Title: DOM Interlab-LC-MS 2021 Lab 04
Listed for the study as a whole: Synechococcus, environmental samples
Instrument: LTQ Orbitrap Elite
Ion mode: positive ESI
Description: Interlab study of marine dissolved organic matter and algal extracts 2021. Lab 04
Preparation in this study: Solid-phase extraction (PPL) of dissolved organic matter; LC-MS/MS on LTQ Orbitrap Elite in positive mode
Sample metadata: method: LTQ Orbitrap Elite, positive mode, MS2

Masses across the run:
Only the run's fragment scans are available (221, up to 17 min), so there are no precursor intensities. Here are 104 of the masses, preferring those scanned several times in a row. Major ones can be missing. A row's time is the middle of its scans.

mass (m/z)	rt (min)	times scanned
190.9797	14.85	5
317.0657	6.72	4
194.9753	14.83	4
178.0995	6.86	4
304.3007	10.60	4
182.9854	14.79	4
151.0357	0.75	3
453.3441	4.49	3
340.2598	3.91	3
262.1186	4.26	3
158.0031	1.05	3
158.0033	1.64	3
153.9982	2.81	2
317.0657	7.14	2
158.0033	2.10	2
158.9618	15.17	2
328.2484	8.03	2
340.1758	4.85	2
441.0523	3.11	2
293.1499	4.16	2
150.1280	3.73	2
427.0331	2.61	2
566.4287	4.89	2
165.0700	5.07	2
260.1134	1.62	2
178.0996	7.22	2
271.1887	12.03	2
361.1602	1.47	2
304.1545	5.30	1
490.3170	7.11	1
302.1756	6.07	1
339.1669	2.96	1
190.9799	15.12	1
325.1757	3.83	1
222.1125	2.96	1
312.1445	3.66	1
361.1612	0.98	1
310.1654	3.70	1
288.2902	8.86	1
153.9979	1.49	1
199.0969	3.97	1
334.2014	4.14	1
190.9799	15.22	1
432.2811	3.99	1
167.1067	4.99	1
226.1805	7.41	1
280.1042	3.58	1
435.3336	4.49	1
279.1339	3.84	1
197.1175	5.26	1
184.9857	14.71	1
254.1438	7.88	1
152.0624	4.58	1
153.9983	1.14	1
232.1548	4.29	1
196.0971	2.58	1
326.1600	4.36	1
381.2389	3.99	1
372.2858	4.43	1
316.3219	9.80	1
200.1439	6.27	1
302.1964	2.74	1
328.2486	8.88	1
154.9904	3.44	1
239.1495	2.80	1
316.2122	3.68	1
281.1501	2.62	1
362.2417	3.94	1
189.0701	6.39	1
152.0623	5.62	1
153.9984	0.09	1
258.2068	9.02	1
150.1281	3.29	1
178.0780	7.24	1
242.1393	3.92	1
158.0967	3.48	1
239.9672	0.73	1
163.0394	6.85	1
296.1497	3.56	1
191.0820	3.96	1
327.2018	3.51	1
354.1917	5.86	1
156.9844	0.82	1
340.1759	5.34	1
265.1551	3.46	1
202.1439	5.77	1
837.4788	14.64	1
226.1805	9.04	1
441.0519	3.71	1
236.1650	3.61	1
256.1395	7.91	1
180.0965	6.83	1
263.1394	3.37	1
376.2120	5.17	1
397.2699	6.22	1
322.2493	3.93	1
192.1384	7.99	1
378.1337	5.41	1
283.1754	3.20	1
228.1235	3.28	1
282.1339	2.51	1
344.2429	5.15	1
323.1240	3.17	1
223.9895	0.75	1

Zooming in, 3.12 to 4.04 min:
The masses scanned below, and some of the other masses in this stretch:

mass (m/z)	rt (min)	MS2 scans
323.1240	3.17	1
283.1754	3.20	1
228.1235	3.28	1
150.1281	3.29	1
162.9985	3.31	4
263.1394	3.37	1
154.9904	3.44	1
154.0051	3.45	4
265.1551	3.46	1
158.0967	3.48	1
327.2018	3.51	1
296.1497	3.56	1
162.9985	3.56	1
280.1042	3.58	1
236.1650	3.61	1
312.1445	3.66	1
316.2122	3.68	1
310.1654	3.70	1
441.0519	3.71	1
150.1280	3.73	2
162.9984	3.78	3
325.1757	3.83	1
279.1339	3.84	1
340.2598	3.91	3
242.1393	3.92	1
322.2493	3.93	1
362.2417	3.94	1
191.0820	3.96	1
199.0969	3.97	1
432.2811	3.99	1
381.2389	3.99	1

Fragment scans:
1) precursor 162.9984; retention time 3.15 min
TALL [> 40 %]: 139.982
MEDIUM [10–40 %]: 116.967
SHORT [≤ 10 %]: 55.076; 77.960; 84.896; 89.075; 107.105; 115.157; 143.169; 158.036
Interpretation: Likely inorganic or metal-containing ion. Confidence 0.65.

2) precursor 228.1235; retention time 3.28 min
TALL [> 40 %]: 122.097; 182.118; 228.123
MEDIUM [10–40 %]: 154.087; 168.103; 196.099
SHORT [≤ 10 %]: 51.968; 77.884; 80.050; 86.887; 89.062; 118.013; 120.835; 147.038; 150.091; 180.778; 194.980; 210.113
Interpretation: Neutral losses: CH4O to 196.099, CH2O2 to 182.118, C2H4O2 to 168.103. Assigned ions: 210.113 C11H16NO3+, 182.118 C10H16NO2+, 168.103 C9H14NO2+, 154.087 C8H12NO2+, 150.091 C9H12NO+, 122.097 C8H12N+. C11H18NO4+; most likely C11H17NO4 as [M+H]+. No structure assigned. Confidence 0.88. Class: Carboxylic acids and derivatives.
Chance of each structure for C11H17NO4 [M+H]+:
- C=C(C)C1CNC(C(=O)O)C1CC(=O)OC (in silico) 15%
- none of these 85%

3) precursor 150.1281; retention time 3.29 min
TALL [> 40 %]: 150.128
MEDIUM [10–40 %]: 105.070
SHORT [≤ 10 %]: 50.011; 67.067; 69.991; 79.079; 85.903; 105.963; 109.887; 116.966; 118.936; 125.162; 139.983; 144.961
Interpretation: Ion formula C10H16N+; adduct and structure open. Confidence 1.00.

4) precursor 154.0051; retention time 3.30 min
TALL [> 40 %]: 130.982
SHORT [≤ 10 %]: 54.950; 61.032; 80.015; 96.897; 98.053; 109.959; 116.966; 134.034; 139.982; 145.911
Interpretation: Likely inorganic or metal-containing ion. Confidence 0.80.

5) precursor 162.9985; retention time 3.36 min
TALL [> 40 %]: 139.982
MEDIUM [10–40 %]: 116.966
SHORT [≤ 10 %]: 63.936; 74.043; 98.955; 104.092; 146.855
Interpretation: Likely inorganic or metal-containing ion. Confidence 0.80.

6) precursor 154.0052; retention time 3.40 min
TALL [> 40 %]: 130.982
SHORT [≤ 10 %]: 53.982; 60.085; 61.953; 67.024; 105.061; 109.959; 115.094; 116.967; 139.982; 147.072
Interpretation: Likely inorganic or metal-containing ion. Confidence 0.80.

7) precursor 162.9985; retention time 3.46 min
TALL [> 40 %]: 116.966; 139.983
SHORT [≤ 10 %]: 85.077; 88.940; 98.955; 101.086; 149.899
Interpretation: Likely inorganic or metal-containing ion. Confidence 0.80.

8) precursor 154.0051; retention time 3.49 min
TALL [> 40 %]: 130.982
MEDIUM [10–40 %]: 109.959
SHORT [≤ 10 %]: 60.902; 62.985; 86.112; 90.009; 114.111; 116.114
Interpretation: Likely inorganic or metal-containing ion. Confidence 0.65.

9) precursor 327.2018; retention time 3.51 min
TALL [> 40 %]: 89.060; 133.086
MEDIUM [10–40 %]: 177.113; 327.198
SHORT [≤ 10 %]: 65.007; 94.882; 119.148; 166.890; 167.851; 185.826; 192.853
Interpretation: heptaethylene glycol, OCCOCCOCCOCCOCCOCCOCCO; C14H30O8, [M+H]+. No standard was run. Confidence 0.95. Class: Organooxygen compounds.
Chance of each structure for C14H30O8 [M+H]+:
- heptaethylene glycol, OCCOCCOCCOCCOCCOCCOCCO 95%
- none of these 5%

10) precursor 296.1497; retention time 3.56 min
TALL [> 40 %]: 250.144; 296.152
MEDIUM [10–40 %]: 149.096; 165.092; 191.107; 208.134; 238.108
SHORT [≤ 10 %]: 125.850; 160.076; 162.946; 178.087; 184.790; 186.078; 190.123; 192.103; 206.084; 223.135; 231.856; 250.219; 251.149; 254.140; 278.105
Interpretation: Assigned ions: 250.144 C14H20NO3+, 238.108 C12H16NO4+, 208.134 C12H18NO2+, 191.107 C12H15O2+, 165.092 C10H13O2+, 149.096 C10H13O+. C15H22NO5+; most likely C15H21NO5 as [M+H]+. No structure assigned. Confidence 0.91.

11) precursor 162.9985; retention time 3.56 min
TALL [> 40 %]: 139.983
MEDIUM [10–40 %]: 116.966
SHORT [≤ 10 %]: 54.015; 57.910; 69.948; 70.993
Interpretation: Likely inorganic or metal-containing ion. A better scan would help confirm this. Confidence 0.78.

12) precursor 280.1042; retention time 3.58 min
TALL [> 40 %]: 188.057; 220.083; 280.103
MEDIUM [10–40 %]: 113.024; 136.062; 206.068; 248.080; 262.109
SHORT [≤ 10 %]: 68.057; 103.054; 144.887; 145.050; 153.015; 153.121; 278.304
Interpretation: C11H14N5O4+; most likely C11H13N5O4 as [M+H]+. No structure assigned. Confidence 0.95. Class: Carboxylic acids and derivatives.
Chance of each structure for C11H13N5O4 [M+H]+:
- COC(=O)CC(Nc1ncnc2nc[nH]c12)C(=O)OC (in silico) 17%
- none of these 83%

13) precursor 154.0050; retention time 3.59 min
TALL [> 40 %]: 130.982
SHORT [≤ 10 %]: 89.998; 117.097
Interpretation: Likely inorganic or metal-containing ion. A better scan would help confirm this. Confidence 0.73.

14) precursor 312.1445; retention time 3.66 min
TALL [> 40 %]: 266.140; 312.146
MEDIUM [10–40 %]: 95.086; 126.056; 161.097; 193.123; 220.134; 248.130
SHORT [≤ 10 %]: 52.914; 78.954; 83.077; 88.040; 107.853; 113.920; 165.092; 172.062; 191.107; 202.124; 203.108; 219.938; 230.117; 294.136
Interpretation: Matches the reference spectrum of 3-Pyrrolidineacetic acid, 2-carboxy-4-[(1Z,3E,5R)-5-carboxy-1-methyl-1,3-hexadien-1-yl]-, (2S,3S,4S)-. Formula C15H21NO6, ion [M+H]+, structure C1(CC(=O)O)C(C(C)=CC=CC(C)C(=O)O)CNC1C(=O)O. Belongs to Organic acids and derivatives / Carboxylic acids and derivatives.

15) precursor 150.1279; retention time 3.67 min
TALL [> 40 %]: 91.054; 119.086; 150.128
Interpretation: Assigned product ions: 119.086 C9H11+, 91.054 C7H7+. Ion formula C10H16N+; adduct and structure open. Confidence 1.00. Class: Benzene and substituted derivatives.

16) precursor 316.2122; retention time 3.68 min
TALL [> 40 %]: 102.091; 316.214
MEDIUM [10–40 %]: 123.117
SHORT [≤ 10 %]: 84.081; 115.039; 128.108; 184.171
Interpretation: Assigned ions: 123.117 C9H15+, 102.091 C5H12NO+. C16H30NO5+; most likely C16H29NO5 as [M+H]+. No structure assigned. Confidence 0.90. Class: Fatty Acyls.
Chance of each structure for C16H29NO5 [M+H]+:
- COC(=O)CCC(=O)OCCN1C(C)(C)CC(O)CC1(C)C 11%
- CC1(C)CC(OC(=O)CCCC(=O)O)CC(C)(C)N1CCO (in silico) 3%
- COC(=O)CCC(=O)OC1CC(C)(C)N(CCO)C(C)(C)C1 (in silico) 3%
- none of these 83%

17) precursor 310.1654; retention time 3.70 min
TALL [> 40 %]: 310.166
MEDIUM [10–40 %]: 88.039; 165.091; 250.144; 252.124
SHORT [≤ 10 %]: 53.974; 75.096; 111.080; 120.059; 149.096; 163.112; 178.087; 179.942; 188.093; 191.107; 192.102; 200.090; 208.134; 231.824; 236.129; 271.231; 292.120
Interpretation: Assigned ions: 252.124 C13H18NO4+, 250.144 C14H20NO3+, 88.039 C3H6NO2+. Ion formula C16H24NO5+; adduct and structure open. Confidence 1.00.

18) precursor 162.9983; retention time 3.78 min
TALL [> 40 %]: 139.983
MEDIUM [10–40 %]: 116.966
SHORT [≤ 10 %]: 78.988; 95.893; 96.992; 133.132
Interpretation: Likely inorganic or metal-containing ion. Confidence 0.65.

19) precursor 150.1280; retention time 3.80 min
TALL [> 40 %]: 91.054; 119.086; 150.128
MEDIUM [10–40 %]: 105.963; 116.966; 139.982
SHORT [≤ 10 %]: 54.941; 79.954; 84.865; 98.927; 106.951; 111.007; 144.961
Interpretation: Assigned product ions: 119.086 C9H11+, 91.054 C7H7+. Ion formula C10H16N+; adduct and structure open. Confidence 1.00. Class: Benzene and substituted derivatives.

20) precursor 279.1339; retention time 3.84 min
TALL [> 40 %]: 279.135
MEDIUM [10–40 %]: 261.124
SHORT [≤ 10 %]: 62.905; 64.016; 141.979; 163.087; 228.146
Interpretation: Neutral losses: H2O to 261.124. Tentative formulas, best first: C14H19N2O4+, score 0.90. Top candidate: [M+H]+ of C14H18N2O4. If C14H19N2O4+: fragments: 261.124 C14H17N2O3+, 163.087 C9H11N2O+.

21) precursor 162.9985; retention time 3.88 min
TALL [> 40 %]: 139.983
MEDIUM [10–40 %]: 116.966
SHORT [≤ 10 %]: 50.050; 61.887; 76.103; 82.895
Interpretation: Likely inorganic or metal-containing ion. Confidence 0.65.

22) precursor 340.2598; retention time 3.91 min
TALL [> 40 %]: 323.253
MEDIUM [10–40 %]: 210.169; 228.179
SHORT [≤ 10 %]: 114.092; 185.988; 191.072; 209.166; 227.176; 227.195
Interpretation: Best ion formula, uncertain: C18H34N3O3+. A better scan would help confirm this. Much of the strong signal is not assigned to this ion.

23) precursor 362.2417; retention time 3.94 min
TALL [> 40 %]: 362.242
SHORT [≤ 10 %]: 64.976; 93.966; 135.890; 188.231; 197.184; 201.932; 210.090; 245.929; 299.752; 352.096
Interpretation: Ion formula C18H33N3NaO3+; adduct and structure open. This ion alone may not settle the call.

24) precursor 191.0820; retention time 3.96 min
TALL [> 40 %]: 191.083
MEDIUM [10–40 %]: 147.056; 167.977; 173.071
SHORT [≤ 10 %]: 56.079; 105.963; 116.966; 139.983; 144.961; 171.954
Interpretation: Neutral losses: H2O to 173.071. Best ion formula, uncertain: C10H11N2O2+. The call may need more than this one scan. Confidence 0.84.

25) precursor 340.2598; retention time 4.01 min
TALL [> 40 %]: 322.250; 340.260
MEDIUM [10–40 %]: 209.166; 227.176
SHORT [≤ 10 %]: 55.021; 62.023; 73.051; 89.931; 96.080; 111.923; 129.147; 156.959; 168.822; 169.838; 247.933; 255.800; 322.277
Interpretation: Neutral losses: H2O to 322.250. C18H34N3O3+; most likely C18H33N3O3 as [M+H]+. No structure assigned. A better scan would help confirm this. Confidence 0.77.
Chance of each structure for C18H33N3O3 [M+H]+:
- O=C1CCCCCNC(=O)CCCCCNC(=O)CCCCCN1 35%
- 1-[4,6-bis(1-hydroxypentyl)-1,3,5-triazin-2-yl]pentan-1-ol, CCCCC(O)c1nc(C(O)CCCC)nc(C(O)CCCC)n1 3%
- none of these 62%

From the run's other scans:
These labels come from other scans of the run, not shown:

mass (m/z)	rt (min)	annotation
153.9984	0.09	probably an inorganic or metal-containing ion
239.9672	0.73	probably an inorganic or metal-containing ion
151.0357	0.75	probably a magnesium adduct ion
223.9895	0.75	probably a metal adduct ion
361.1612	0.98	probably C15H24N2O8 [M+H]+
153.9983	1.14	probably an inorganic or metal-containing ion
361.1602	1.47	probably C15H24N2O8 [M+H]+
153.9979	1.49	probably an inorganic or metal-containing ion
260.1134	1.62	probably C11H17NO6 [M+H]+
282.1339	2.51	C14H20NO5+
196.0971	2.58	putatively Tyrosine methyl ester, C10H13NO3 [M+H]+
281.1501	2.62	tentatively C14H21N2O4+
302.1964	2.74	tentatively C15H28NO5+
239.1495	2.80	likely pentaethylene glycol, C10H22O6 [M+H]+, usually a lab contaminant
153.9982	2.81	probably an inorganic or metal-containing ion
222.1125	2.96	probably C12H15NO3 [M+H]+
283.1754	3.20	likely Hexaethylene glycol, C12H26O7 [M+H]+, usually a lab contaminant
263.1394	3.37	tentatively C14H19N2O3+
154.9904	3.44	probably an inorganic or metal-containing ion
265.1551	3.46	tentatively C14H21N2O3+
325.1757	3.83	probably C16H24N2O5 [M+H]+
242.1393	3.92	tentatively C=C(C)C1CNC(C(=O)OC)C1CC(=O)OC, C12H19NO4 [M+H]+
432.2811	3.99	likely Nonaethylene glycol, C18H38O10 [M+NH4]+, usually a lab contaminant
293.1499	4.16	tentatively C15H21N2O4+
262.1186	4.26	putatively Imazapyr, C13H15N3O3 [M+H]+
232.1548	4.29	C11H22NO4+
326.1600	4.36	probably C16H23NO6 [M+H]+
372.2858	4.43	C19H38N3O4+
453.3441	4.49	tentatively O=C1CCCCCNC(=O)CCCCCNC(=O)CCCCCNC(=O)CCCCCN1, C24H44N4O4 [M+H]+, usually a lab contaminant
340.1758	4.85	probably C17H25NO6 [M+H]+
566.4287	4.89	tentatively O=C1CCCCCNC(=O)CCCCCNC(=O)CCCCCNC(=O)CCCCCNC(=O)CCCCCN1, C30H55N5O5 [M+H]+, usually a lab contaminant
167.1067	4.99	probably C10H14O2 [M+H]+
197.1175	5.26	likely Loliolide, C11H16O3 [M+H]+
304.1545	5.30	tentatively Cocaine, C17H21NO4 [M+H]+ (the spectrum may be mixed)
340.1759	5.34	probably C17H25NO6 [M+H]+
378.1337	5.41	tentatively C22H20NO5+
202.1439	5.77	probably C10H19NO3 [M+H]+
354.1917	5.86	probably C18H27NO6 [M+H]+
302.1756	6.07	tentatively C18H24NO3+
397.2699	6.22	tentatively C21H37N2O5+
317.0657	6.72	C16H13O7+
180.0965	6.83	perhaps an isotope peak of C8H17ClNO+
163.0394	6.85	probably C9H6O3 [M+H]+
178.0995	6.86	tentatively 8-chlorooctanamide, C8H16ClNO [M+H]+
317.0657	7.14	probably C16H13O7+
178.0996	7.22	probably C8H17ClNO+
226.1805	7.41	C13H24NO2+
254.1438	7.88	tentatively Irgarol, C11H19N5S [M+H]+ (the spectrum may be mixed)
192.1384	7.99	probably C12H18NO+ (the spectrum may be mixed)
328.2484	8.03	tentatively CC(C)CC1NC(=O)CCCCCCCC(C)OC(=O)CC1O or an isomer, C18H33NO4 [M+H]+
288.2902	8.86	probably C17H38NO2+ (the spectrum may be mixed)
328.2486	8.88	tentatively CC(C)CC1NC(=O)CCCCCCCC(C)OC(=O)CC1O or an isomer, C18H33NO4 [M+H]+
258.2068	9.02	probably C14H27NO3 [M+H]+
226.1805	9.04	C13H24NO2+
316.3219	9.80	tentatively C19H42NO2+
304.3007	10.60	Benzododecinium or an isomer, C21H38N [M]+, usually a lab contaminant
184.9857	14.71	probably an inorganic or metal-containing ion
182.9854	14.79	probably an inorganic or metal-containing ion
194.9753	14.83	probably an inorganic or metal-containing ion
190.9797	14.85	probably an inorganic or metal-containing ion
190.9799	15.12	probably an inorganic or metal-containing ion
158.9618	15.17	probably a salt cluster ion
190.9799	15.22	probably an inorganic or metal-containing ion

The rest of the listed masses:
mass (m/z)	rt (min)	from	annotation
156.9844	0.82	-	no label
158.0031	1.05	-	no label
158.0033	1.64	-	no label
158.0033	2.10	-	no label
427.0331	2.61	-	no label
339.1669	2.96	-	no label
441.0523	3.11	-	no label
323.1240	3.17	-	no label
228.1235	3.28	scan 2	probably C11H17NO4 [M+H]+
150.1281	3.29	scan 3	C10H16N+
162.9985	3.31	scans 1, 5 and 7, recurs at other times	probably an inorganic or metal-containing ion (perhaps background, or a peak's tail)
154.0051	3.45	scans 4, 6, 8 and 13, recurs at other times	probably an inorganic or metal-containing ion (perhaps background, or a peak's tail)
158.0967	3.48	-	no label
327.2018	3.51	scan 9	heptaethylene glycol, C14H30O8 [M+H]+, usually a lab contaminant
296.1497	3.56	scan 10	probably C15H21NO5 [M+H]+
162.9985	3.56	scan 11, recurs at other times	probably an inorganic or metal-containing ion (perhaps background, or a peak's tail)
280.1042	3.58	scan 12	probably C11H13N5O4 [M+H]+
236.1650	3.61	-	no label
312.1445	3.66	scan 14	putatively 3-Pyrrolidineacetic acid, 2-carboxy-4-[(1Z,3E,5R)-5-carboxy-1-methyl-1,3-hexadien-1-yl]-, (2S,3S,4S)-, C15H21NO6 [M+H]+
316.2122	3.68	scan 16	probably C16H29NO5 [M+H]+
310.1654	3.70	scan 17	C16H24NO5+
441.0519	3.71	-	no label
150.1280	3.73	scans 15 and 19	C10H16N+
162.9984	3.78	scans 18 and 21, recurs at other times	probably an inorganic or metal-containing ion (perhaps background, or a peak's tail)
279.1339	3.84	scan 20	no label
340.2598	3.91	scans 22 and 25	probably C18H33N3O3 [M+H]+
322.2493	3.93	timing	probably [M+H-H2O]+ of the molecule that gives 340.2598 (C18H33N3O3)
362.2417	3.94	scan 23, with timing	probably [M+Na]+ of the molecule that gives 340.2598 (C18H33N3O3)
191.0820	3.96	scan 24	tentatively C10H11N2O2+
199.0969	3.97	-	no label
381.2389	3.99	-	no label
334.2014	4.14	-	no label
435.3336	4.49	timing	probably [M+H-H2O]+ of the molecule that gives 453.3441 (tentatively O=C1CCCCCNC(=O)CCCCCNC(=O)CCCCCNC(=O)CCCCCN1), usually a lab contaminant
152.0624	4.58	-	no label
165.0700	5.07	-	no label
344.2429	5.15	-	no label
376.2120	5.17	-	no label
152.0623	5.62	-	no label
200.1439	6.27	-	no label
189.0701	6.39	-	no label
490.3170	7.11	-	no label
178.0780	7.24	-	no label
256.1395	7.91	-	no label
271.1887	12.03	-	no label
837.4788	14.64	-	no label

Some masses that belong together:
- At 3.91 min, 3 masses probably come from one molecule, C18H33N3O3: 340.2598 [M+H]+, 362.2417 [M+Na]+ and 322.2493 [M+H-H2O]+.
- At 4.49 min, 2 masses probably come from one molecule, tentatively O=C1CCCCCNC(=O)CCCCCNC(=O)CCCCCNC(=O)CCCCCN1 (C24H44N4O4), usually a lab contaminant: 453.3441 [M+H]+ and 435.3336 [M+H-H2O]+.